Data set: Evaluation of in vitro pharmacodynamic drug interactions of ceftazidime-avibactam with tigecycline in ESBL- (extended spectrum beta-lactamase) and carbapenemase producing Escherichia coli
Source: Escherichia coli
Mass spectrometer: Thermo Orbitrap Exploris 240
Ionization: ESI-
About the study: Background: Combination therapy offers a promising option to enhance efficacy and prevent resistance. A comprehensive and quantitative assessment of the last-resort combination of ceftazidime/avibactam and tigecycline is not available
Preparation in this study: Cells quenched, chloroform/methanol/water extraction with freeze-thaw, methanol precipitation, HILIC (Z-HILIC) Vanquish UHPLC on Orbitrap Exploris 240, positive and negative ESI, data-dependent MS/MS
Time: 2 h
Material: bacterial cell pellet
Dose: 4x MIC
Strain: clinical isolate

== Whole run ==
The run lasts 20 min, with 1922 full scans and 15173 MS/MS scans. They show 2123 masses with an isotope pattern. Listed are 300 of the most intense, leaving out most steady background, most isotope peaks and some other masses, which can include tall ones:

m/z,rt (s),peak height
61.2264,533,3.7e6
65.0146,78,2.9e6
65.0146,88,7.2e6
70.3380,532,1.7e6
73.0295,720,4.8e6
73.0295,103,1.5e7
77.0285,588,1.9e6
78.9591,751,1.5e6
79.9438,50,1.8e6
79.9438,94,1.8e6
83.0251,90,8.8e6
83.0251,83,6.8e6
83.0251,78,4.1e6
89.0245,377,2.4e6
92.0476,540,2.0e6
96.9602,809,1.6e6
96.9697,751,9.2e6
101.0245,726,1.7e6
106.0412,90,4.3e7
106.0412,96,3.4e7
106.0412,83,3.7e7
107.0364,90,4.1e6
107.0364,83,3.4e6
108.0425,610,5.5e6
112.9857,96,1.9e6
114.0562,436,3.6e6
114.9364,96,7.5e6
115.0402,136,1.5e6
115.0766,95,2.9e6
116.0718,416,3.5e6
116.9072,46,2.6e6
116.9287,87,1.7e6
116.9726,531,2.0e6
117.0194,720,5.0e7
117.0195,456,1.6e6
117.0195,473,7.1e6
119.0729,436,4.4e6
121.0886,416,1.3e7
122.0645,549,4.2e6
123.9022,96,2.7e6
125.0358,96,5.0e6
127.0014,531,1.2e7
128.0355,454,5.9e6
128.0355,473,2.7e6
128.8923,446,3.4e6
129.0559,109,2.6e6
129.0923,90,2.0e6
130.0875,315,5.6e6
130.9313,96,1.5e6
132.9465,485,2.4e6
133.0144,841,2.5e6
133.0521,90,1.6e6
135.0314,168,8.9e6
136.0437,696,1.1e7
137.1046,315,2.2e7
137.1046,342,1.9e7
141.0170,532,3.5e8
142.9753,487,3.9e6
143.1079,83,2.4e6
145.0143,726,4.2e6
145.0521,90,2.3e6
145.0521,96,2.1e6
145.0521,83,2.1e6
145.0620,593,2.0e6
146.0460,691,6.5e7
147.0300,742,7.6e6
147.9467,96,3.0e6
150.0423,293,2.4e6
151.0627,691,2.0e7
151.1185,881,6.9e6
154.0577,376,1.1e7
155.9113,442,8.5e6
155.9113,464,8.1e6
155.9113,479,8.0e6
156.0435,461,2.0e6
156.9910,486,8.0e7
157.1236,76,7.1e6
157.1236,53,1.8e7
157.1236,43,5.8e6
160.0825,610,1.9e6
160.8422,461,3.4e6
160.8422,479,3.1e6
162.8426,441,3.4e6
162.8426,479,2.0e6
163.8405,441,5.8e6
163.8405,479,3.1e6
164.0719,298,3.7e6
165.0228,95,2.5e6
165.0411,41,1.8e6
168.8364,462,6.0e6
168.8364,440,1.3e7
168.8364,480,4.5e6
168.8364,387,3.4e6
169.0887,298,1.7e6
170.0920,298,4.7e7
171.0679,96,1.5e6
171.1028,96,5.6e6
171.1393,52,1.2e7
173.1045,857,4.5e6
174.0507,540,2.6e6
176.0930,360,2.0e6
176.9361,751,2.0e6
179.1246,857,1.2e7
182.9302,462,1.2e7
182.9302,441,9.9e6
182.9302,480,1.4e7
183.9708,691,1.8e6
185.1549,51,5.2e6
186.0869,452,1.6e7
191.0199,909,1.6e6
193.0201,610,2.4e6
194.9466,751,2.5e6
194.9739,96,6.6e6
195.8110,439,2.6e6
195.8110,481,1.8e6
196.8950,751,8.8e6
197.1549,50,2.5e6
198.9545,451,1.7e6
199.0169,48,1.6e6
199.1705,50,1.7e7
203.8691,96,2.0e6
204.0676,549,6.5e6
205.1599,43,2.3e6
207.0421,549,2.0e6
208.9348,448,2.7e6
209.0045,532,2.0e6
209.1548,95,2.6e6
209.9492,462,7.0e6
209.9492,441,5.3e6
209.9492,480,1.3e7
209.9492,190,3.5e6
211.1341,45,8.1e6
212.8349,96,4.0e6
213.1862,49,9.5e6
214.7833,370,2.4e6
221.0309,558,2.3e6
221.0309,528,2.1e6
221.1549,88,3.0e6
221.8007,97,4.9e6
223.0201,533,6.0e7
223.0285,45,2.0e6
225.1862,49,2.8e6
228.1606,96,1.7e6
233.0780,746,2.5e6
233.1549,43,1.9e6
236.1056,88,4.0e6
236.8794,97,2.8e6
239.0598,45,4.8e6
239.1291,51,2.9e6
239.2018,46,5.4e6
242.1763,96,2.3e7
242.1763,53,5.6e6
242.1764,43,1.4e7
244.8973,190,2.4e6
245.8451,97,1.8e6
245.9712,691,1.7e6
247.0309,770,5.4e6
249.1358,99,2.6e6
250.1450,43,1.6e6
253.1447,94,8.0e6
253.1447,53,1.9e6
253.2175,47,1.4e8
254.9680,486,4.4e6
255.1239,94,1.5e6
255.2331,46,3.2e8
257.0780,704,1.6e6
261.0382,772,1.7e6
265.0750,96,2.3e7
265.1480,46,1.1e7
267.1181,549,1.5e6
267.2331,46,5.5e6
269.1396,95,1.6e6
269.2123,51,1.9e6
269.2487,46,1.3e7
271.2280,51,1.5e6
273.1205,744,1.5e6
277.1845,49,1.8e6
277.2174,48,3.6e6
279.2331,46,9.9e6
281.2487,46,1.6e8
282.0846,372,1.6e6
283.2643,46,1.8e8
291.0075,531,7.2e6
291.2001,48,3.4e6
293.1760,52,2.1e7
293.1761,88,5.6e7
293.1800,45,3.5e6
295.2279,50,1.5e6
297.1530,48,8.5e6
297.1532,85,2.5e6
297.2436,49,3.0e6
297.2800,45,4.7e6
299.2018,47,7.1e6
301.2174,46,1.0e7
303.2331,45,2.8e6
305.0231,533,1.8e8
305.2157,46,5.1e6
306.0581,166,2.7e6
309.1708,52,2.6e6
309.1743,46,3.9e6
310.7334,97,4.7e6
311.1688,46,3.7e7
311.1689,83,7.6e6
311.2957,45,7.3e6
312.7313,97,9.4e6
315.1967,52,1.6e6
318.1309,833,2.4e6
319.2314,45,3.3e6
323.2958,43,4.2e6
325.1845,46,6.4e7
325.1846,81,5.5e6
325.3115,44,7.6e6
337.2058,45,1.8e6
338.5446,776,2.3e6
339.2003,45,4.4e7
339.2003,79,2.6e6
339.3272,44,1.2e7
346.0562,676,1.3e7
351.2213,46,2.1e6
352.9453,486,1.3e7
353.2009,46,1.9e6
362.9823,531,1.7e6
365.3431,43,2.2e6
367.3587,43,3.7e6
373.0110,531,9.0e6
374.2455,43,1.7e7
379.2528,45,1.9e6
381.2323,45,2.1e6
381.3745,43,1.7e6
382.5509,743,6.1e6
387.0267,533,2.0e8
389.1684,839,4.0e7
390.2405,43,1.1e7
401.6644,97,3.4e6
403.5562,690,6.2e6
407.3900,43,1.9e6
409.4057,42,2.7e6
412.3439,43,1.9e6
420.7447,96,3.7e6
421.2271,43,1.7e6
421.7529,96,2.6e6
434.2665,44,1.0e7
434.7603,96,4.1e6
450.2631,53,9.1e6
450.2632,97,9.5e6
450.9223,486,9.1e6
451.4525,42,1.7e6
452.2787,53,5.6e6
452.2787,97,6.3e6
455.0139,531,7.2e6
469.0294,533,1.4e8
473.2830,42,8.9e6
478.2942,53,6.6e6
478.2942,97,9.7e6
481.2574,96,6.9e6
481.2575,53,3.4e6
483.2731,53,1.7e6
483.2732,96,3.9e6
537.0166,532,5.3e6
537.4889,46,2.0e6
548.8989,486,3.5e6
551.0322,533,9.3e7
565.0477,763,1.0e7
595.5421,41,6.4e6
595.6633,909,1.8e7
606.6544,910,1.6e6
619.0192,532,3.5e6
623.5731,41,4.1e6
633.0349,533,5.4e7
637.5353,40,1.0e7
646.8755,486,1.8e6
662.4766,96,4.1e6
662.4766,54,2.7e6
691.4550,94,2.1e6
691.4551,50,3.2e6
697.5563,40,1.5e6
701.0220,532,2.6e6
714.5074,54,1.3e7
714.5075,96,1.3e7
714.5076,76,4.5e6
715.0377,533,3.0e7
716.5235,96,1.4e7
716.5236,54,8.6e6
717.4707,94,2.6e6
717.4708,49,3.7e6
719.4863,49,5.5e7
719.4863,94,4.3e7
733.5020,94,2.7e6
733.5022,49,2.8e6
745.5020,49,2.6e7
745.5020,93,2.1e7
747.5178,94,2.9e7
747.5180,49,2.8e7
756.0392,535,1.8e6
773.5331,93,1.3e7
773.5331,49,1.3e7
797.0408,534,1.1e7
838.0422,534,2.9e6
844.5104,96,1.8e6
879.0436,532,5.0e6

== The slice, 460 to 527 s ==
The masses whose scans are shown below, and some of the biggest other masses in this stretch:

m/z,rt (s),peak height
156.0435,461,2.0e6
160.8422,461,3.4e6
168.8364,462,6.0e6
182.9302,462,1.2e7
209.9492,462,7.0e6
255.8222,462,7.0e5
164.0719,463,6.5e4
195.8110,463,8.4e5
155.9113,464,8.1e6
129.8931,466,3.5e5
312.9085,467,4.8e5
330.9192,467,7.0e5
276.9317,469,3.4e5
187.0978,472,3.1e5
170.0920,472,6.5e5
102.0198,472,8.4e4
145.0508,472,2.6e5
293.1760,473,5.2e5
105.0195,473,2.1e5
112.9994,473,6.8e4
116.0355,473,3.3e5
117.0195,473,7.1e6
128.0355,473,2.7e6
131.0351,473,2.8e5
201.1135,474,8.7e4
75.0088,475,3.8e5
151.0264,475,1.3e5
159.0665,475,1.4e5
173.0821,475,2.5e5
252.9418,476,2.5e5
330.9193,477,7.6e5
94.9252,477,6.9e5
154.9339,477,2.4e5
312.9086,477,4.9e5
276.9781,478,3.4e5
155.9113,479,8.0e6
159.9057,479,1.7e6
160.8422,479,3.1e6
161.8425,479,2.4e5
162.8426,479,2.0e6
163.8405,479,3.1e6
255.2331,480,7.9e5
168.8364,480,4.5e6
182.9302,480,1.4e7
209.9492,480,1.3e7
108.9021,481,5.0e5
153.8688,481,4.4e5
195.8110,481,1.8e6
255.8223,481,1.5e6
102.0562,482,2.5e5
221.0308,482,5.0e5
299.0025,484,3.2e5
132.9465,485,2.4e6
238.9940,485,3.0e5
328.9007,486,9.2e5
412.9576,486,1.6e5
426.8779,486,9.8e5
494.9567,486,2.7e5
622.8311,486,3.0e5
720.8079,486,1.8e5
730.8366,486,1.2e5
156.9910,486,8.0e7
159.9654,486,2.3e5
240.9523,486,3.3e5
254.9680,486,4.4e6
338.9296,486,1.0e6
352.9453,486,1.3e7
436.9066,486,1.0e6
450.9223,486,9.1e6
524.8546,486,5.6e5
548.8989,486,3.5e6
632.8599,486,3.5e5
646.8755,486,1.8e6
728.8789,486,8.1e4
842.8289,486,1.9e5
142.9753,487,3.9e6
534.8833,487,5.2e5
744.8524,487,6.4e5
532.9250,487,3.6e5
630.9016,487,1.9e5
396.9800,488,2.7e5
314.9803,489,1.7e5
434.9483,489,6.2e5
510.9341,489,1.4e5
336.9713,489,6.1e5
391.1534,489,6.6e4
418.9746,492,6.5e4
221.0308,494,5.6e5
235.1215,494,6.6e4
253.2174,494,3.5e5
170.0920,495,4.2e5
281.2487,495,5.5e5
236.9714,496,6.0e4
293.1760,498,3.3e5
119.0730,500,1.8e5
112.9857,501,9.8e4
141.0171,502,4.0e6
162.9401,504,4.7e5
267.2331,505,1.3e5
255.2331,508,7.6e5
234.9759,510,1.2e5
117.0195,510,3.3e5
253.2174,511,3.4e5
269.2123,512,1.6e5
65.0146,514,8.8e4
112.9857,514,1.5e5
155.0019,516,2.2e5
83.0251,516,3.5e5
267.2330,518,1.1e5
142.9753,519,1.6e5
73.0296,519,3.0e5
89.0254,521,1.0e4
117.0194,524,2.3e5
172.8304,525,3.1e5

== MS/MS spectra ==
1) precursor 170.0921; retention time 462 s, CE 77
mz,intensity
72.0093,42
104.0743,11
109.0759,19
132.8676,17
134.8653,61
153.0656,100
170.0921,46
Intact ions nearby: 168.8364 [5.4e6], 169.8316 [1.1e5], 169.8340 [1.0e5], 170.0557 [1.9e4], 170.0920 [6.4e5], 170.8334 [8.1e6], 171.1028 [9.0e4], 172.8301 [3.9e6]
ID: Neutral losses: NH3 to 153.0656. No confident formula. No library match.

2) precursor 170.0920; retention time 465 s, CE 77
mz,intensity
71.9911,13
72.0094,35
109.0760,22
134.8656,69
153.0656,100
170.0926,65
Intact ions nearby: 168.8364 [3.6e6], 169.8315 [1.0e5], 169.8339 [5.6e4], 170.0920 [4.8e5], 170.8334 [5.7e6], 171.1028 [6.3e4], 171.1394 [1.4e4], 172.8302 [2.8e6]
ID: Neutral losses: NH3 to 153.0656. No confident formula. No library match.

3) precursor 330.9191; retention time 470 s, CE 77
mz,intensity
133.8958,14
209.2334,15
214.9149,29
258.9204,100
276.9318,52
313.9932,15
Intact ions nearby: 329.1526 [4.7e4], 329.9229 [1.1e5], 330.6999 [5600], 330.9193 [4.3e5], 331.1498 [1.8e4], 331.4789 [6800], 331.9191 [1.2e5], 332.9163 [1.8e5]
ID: Reads as inorganic or metal-containing ion. (p = 0.80)

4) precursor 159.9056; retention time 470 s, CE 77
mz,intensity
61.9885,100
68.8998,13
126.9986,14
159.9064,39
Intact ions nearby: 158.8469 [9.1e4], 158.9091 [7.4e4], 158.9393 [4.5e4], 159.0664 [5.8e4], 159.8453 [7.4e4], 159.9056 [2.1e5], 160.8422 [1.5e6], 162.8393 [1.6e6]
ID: Reads as inorganic or metal-containing ion. A better scan would help confirm this. (p = 0.73)

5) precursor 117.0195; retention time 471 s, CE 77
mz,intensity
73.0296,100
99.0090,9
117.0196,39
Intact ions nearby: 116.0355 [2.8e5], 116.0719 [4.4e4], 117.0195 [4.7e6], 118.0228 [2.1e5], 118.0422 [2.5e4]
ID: Tentatively Succinic acid, O=C(O)CCC(=O)O or a related isomer (C4H6O4, [M-H]-). (p = 0.62).
Peak formulas, by exact mass: 73.0296 = C3H5O2- loss of CO2; 99.0090 = C4H3O3- loss of H2O; 117.0196 = C4H5O4- precursor
Ranked candidates for C4H6O4 [M-H]-: Succinic acid, O=C(O)CCC(=O)O: 0.47; other: 0.53

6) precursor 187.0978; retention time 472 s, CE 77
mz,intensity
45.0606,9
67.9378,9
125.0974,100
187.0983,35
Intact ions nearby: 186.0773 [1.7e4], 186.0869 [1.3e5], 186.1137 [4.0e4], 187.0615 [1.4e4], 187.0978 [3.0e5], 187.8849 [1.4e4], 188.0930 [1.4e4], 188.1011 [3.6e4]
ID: Ion C9H15O4-, likely [M-H]- of C9H16O4; structure open. (p = 0.94).
Peak formulas, by exact mass: 125.0974 = C8H13O- loss of CH2O3; 187.0983 = C9H15O4- precursor
Ranked candidates for C9H16O4 [M-H]-: Azelaic acid, O=C(O)CCCCCCCC(=O)O: 0.41; other: 0.59

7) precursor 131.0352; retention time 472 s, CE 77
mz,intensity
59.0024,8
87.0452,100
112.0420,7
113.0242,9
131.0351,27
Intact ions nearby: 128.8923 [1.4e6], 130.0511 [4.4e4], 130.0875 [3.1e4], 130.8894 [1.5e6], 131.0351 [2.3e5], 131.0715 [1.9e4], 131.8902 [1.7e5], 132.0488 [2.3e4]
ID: Ion C5H7O4-, likely [M-H]- of C5H8O4; structure open. (p = 0.98).
Peak formulas, by exact mass: 87.0452 = C4H7O2- loss of CO2; 113.0242 = C5H5O3- loss of H2O; 131.0351 = C5H7O4- precursor
Ranked candidates for C5H8O4 [M-H]-: Glutaric acid, O=C(O)CCCC(=O)O: 0.36; 2-hydroxy-2-methyl-3-oxobutanoic acid, CC(=O)C(C)(O)C(=O)O: 0.09; Methylsuccinic acid, CC(CC(=O)O)C(=O)O: 0.09; 5-Hydroxylevulinic acid, O=C(O)CCC(=O)CO: 0.04; other: 0.42

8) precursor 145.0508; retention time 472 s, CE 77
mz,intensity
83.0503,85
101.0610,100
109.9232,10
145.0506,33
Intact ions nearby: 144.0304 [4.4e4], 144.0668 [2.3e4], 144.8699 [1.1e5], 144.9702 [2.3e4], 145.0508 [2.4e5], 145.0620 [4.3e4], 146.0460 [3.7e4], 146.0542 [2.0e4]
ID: The ion is C6H9O4-. (p = 1.00).
Peak formulas, by exact mass: 83.0503 = C5H7O- loss of CH2O3; 101.0610 = C5H9O2- loss of CO2; 145.0506 = C6H9O4- precursor

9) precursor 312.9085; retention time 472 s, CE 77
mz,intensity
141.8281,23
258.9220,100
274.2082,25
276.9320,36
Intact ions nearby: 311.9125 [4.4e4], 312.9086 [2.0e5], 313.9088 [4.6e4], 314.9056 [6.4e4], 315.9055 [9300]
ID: Reads as inorganic or metal-containing ion. (p = 0.65)

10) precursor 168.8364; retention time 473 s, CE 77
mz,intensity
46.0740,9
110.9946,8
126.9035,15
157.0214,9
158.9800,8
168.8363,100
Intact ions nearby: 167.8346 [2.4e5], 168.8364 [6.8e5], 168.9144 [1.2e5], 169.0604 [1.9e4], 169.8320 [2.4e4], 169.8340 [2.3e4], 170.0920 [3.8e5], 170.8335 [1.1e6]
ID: Reads as inorganic or metal-containing ion. A better scan would help confirm this. (p = 0.76)

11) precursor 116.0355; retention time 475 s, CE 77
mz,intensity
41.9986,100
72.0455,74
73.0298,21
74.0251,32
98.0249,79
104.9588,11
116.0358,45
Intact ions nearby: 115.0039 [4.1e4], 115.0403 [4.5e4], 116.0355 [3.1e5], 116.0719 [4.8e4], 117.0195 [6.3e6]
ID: The ion is C4H6NO3-. (p = 1.00).
Peak formulas, by exact mass: 41.9986 = CNO- loss of C3H6O2; 72.0455 = C3H6NO- loss of CO2; 73.0298 = C3H5O2- loss of HNCO; 74.0251 = C2H4NO2- loss of C2H2O; 98.0249 = C4H4NO2- loss of H2O; 116.0358 = C4H6NO3- precursor

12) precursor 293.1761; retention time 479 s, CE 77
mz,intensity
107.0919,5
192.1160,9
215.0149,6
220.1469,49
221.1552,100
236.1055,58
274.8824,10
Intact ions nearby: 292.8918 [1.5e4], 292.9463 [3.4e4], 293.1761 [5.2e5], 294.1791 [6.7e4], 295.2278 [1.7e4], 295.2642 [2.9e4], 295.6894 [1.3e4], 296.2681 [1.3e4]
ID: Formula only (level 4): ion C17H25O4-; adduct uncertain.
Peak formulas, by exact mass: 220.1469 = C14H20O2-•; 221.1552 = C14H21O2- loss of C3H4O2; 236.1055 = C13H16O4-•

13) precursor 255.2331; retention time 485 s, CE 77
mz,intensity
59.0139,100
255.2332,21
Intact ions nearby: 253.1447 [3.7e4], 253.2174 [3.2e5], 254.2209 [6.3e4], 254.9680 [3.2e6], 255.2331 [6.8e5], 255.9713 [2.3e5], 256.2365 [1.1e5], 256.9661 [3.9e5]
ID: Ion C16H31O2-, likely [M-H]- of C16H32O2; structure open. (p = 0.94). Class: Fatty Acyls.
Peak formulas, by exact mass: 59.0139 = C2H3O2- loss of C14H28; 255.2332 = C16H31O2- precursor

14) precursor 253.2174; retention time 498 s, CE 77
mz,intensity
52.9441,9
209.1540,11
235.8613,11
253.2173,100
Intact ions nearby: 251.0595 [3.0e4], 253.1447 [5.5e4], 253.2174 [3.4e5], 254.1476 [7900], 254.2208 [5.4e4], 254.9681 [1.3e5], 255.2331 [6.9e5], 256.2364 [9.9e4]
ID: The ion is C16H29O2-.

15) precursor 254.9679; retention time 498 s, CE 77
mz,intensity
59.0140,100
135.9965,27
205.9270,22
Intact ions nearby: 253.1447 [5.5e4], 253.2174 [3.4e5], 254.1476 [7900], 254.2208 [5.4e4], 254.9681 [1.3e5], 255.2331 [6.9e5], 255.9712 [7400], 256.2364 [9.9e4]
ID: Likely salt cluster ion: C6H9O6K2-. A better scan would help confirm this. (p = 0.95) The spectrum may be mixed.

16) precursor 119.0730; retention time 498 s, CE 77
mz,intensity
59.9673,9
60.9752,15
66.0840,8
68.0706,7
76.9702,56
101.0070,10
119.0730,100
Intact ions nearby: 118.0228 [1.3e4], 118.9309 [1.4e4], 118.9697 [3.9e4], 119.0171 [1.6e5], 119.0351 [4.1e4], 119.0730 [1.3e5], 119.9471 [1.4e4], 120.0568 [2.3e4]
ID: Reads as inorganic or metal-containing ion. (p = 0.80) The spectrum may be mixed.

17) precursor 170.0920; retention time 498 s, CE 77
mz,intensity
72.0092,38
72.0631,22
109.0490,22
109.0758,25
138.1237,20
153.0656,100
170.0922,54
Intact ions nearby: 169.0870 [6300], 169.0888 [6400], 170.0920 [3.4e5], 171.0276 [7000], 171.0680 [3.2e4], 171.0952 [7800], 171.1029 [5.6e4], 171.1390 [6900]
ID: Neutral losses: NH3 to 153.0656. No confident formula. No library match.

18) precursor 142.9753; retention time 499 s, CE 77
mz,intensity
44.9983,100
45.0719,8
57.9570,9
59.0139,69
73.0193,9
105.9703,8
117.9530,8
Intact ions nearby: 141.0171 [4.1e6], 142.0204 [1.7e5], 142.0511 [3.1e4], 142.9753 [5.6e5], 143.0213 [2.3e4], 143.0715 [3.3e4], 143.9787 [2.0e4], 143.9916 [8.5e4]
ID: Likely salt cluster ion: C3H4O4K-. (p = 0.97)

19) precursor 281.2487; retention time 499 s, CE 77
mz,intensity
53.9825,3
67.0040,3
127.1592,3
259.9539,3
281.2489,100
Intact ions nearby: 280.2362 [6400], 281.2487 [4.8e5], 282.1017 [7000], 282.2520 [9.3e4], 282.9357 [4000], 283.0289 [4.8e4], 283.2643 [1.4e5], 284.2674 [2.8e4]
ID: The ion is C18H33O2-.

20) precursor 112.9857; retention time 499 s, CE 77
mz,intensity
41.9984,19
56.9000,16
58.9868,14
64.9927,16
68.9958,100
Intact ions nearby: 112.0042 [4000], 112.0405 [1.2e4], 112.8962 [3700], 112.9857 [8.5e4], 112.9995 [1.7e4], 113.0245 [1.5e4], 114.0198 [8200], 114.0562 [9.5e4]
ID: Ion C2F3O2-, likely [M-H]- of C2HF3O2; structure open. (p = 0.95). Class: Carboxylic acids and derivatives.
Peak formulas, by exact mass: 68.9958 = CF3- loss of CO2
Ranked candidates for C2HF3O2 [M-H]-: Trifluoroacetic acid, O=C(O)C(F)(F)F: 0.49; 2,2-difluoro-2-hydroxyacetyl fluoride, O=C(F)C(O)(F)F: 0.10; 3,3,4-trifluorodioxetane, FC1OOC1(F)F: 0.05; other: 0.36

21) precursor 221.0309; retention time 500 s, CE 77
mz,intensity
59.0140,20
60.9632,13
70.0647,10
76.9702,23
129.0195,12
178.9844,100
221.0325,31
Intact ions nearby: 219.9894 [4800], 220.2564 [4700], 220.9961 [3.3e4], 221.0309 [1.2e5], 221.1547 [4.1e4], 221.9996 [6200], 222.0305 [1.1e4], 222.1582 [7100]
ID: Reads as inorganic or metal-containing ion. (p = 0.80)

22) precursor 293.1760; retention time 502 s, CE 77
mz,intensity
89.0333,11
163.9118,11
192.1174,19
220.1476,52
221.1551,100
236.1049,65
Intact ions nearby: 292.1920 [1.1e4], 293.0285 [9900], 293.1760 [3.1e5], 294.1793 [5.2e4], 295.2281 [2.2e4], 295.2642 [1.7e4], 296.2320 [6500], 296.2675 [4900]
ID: Ranked ion formulas (unconfirmed): C17H25O4-, score 0.90. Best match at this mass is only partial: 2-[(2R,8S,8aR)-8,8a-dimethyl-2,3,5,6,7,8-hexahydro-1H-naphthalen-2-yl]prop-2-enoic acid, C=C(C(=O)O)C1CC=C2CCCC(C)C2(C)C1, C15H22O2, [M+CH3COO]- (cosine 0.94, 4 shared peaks).

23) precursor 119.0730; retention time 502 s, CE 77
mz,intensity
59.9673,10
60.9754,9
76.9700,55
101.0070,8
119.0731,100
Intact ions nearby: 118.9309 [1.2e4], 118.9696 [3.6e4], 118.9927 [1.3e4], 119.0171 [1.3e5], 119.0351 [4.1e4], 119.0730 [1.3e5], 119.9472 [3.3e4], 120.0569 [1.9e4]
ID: Reads as inorganic or metal-containing ion. (p = 0.80) The spectrum may be mixed.

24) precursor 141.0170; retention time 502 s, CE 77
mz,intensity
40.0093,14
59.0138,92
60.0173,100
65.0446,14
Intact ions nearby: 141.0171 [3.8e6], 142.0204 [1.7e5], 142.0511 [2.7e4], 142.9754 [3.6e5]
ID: Tentative composition C4H6NaO4-. This ion alone may not settle the call. Some main peaks are unassigned, so the spectrum may be mixed.

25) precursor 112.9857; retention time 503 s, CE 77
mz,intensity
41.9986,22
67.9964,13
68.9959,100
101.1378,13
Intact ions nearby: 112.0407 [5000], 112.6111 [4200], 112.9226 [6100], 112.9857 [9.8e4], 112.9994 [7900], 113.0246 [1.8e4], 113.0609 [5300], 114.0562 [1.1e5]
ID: [M-H]- of C2HF3O2; best candidate, uncertain: Trifluoroacetic acid, O=C(O)C(F)(F)F. (p = 0.51). Class: Carboxylic acids and derivatives.
Peak formulas, by exact mass: 68.9959 = CF3- loss of CO2
Ranked candidates for C2HF3O2 [M-H]-: Trifluoroacetic acid, O=C(O)C(F)(F)F: 0.51; 2,2-difluoro-2-hydroxyacetyl fluoride, O=C(F)C(O)(F)F: 0.11; 3,3,4-trifluorodioxetane, FC1OOC1(F)F: 0.05; other: 0.33

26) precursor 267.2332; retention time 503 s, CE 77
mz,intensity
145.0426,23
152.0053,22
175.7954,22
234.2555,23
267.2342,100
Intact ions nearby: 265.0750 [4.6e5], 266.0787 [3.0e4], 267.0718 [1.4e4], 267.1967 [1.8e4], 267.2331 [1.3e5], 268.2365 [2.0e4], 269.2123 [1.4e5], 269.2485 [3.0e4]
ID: Tentative composition C17H31O2-.

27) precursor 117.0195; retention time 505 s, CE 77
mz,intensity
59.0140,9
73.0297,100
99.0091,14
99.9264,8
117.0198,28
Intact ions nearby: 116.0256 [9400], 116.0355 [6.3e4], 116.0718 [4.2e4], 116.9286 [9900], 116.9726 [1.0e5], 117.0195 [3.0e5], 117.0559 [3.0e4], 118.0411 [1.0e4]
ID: Likely Succinic acid, O=C(O)CCC(=O)O (C4H6O4, [M-H]-). (p = 0.78).
Peak formulas, by exact mass: 59.0140 = C2H3O2- acetate or sugar cross-ring ion; 73.0297 = C3H5O2- loss of CO2; 99.0091 = C4H3O3- loss of H2O; 117.0198 = C4H5O4- precursor
Ranked candidates for C4H6O4 [M-H]-: Succinic acid, O=C(O)CCC(=O)O: 0.78; other: 0.22

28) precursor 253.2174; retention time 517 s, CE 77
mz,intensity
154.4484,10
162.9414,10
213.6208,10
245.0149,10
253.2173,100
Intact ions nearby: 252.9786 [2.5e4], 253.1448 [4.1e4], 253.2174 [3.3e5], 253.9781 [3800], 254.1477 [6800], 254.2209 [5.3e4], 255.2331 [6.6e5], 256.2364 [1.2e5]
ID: Tentative composition C16H29O2-. A better scan would help confirm this.

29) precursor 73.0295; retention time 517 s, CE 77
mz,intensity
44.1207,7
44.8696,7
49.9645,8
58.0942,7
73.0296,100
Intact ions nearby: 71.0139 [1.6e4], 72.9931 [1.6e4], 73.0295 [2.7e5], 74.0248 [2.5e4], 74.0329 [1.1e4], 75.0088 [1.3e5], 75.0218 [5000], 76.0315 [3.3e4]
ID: The ion is C3H5O2-. A better scan would help confirm this.

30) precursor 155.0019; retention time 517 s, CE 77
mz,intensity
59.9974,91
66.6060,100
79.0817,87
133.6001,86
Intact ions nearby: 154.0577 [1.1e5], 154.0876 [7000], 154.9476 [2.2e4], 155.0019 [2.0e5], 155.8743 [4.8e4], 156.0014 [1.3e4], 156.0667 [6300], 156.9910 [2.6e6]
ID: Tentative composition C3H7O5S-. A better scan would help confirm this. Some main peaks are unassigned, so the spectrum may be mixed.

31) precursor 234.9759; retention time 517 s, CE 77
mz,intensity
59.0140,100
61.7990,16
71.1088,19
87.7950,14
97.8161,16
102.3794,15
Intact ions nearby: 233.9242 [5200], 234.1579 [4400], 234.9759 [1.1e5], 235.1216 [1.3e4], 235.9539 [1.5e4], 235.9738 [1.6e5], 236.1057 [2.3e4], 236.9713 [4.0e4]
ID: Reads as inorganic or metal-containing ion. A better scan would help confirm this. (p = 0.78)

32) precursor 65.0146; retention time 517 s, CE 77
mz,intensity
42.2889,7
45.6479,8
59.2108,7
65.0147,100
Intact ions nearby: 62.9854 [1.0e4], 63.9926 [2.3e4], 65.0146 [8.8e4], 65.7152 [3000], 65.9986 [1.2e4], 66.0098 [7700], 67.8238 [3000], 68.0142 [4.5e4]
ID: Tentative composition C3HN2-. A better scan would help confirm this.

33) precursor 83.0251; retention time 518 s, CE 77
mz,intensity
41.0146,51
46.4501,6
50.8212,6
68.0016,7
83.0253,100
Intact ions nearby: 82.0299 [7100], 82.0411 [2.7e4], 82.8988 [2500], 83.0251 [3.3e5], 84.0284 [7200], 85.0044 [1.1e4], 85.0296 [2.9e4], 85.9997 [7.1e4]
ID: Ion C3H3N2O-, likely [M-H]- of C3H4N2O; structure open. (p = 0.98).
Peak formulas, by exact mass: 68.0016 = C2N2O-•; 83.0253 = C3H3N2O- precursor
Ranked candidates for C3H4N2O [M-H]-: N-cyanoacetamide, CC(=O)NC#N: 0.43; other: 0.57

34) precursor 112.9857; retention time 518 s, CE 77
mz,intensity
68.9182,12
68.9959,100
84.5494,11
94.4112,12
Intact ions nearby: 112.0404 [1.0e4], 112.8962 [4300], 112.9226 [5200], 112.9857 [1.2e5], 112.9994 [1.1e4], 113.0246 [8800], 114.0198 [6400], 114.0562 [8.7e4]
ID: Likely Trifluoroacetic acid, O=C(O)C(F)(F)F (C2HF3O2, [M-H]-). (p = 0.78). Class: Carboxylic acids and derivatives. A better scan would help confirm this.
Peak formulas, by exact mass: 68.9959 = CF3- loss of CO2
Ranked candidates for C2HF3O2 [M-H]-: Trifluoroacetic acid, O=C(O)C(F)(F)F: 0.78; other: 0.22

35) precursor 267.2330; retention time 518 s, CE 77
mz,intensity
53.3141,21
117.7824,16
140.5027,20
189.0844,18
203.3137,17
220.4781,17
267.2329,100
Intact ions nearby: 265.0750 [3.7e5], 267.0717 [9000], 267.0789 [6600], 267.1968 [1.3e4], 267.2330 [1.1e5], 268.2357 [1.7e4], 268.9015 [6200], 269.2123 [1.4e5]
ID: The ion is C17H31O2-. A better scan would help confirm this. Some main peaks are unassigned, so the spectrum may be mixed.

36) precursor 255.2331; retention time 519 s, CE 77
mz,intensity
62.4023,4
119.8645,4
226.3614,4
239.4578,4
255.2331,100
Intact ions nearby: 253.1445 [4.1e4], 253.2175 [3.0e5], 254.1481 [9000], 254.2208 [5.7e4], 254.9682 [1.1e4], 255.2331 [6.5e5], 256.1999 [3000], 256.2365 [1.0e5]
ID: Tentative composition C16H31O2-. A better scan would help confirm this.

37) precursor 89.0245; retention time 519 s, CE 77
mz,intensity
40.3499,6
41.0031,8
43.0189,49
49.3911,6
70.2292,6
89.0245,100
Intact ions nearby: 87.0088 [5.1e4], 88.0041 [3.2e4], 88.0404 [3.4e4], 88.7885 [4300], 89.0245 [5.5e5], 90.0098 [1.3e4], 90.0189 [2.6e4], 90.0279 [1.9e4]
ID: The ion is C3H5O3-. (p = 1.00).
Peak formulas, by exact mass: 41.0031 = C2HO- loss of CH4O2; 43.0189 = C2H3O- loss of CH2O2; 89.0245 = C3H5O3- precursor

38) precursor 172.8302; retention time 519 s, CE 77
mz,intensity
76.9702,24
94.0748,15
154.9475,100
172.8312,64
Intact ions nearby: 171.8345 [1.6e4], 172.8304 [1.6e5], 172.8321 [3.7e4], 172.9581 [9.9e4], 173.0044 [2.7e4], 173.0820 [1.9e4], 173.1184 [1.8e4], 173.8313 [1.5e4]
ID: Reads as inorganic or metal-containing ion. (p = 0.80) The spectrum may be mixed.

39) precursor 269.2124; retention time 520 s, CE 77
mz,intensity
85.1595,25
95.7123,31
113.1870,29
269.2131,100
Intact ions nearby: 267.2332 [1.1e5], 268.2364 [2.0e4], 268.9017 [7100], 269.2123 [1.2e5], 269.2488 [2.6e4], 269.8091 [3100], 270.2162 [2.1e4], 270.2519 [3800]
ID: Tentative composition C16H29O3-. A better scan would help confirm this.

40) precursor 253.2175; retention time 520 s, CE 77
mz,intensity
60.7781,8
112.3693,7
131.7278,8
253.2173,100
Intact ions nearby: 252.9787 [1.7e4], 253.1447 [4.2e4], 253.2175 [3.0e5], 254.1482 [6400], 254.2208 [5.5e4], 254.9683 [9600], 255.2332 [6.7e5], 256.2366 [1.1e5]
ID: Tentative composition C16H29O2-. A better scan would help confirm this.

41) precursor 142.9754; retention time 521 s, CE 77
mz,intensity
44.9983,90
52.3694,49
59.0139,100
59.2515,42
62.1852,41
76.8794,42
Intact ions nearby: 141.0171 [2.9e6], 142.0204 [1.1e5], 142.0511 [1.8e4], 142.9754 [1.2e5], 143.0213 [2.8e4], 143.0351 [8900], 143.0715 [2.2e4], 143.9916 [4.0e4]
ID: Likely salt cluster ion: C3H4O4K-. A better scan would help confirm this. (p = 0.95)

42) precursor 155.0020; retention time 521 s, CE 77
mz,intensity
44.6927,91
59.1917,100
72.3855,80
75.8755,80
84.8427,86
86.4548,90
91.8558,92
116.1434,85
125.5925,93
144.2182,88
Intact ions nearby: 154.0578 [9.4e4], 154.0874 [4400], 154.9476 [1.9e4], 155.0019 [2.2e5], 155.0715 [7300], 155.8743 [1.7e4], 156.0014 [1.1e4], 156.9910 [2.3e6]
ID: Tentative composition C3H7O5S-. A better scan would help confirm this. Some main peaks are unassigned, so the spectrum may be mixed.

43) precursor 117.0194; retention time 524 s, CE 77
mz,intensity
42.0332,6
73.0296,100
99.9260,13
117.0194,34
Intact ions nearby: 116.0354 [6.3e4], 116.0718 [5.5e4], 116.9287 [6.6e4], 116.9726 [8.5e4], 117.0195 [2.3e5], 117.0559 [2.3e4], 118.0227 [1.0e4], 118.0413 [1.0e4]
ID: Ion C4H5O4-, likely [M-H]- of C4H6O4; structure open. (p = 0.97).
Peak formulas, by exact mass: 73.0296 = C3H5O2- loss of CO2; 117.0194 = C4H5O4- precursor
Ranked candidates for C4H6O4 [M-H]-: Succinic acid, O=C(O)CCC(=O)O: 0.36; Methylmalonic acid, CC(C(=O)O)C(=O)O: 0.06; CC(O)C(=O)C(=O)O: 0.06; other: 0.52

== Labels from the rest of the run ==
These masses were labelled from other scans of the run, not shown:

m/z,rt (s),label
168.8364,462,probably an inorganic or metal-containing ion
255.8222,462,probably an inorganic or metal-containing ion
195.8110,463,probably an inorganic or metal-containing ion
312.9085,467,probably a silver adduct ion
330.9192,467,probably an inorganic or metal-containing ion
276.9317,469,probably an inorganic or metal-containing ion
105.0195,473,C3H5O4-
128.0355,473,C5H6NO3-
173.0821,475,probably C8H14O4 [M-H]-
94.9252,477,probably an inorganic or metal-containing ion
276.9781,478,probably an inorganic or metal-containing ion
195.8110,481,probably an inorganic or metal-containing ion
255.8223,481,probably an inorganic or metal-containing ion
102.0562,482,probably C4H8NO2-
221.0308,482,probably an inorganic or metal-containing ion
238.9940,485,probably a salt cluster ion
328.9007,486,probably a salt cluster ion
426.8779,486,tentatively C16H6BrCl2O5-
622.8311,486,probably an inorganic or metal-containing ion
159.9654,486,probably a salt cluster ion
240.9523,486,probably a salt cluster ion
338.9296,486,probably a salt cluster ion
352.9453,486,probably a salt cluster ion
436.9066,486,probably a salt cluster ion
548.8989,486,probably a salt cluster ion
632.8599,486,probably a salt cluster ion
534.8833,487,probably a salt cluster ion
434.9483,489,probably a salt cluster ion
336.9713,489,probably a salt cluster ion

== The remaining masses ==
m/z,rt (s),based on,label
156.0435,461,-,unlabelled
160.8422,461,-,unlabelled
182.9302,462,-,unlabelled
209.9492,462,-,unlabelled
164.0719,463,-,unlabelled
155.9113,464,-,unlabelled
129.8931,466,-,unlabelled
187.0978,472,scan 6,probably C9H16O4 [M-H]-
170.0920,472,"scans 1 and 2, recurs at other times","unlabelled (perhaps background, or a peak's tail)"
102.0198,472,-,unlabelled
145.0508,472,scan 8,C6H9O4-
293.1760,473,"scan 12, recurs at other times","C17H25O4- (perhaps background, or a peak's tail)"
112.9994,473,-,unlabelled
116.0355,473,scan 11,C4H6NO3-
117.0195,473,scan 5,"tentatively Succinic acid or an isomer, C4H6O4 [M-H]-"
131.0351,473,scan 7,probably C5H8O4 [M-H]-
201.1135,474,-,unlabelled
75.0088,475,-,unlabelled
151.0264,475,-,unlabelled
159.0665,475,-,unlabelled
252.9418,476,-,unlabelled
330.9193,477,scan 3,probably an inorganic or metal-containing ion
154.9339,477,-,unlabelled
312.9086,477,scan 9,probably an inorganic or metal-containing ion
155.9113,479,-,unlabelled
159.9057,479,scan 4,probably an inorganic or metal-containing ion
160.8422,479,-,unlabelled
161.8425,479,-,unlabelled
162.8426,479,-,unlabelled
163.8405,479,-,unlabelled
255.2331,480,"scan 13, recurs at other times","probably C16H32O2 [M-H]- (perhaps background, or a peak's tail)"
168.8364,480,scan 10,probably an inorganic or metal-containing ion
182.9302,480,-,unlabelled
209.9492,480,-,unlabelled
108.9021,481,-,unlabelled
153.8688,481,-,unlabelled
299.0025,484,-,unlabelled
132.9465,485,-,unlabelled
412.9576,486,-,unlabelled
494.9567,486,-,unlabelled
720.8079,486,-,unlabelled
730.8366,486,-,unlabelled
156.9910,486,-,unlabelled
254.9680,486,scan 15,probably a salt cluster ion
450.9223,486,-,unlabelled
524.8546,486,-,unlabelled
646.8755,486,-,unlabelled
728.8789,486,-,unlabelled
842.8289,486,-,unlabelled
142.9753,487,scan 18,probably a salt cluster ion
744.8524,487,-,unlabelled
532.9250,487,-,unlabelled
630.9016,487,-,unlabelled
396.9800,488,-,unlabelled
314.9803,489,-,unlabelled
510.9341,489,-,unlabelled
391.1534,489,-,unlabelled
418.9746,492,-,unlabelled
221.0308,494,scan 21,probably an inorganic or metal-containing ion
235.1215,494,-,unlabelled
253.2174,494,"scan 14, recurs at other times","probably C16H29O2- (perhaps background, or a peak's tail)"
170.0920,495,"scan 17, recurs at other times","unlabelled (perhaps background, or a peak's tail)"
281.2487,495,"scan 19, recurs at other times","probably C18H33O2- (perhaps background, or a peak's tail)"
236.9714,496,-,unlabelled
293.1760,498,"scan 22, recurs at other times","unlabelled (perhaps background, or a peak's tail)"
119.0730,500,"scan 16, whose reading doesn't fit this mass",unlabelled
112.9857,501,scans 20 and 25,"tentatively Trifluoroacetic acid, C2HF3O2 [M-H]-, usually a lab contaminant"
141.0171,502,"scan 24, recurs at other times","tentatively C4H6NaO4- (the spectrum may be mixed) (perhaps background, or a peak's tail)"
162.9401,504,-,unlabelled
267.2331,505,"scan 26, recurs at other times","tentatively C17H31O2- (perhaps background, or a peak's tail)"
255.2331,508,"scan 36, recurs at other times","tentatively C16H31O2- (perhaps background, or a peak's tail)"
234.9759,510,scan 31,probably an inorganic or metal-containing ion
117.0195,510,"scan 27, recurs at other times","likely Succinic acid, C4H6O4 [M-H]- (perhaps background, or a peak's tail)"
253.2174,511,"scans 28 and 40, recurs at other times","tentatively C16H29O2- (perhaps background, or a peak's tail)"
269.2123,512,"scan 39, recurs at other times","tentatively C16H29O3- (perhaps background, or a peak's tail)"
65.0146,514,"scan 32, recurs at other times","tentatively C3HN2- (perhaps background, or a peak's tail)"
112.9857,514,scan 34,"likely Trifluoroacetic acid, C2HF3O2 [M-H]-, usually a lab contaminant"
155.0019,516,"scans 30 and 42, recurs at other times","tentatively C3H7O5S- (the spectrum may be mixed) (perhaps background, or a peak's tail)"
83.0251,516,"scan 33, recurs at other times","probably C3H4N2O [M-H]- (perhaps background, or a peak's tail)"
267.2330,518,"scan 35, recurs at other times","probably C17H31O2- (the spectrum may be mixed) (perhaps background, or a peak's tail)"
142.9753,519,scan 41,probably a salt cluster ion
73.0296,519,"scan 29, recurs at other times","probably C3H5O2- (perhaps background, or a peak's tail)"
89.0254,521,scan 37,C3H5O3-
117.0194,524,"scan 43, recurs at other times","probably C4H6O4 [M-H]- (perhaps background, or a peak's tail)"
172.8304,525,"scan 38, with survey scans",probably an isotope peak of 170.8334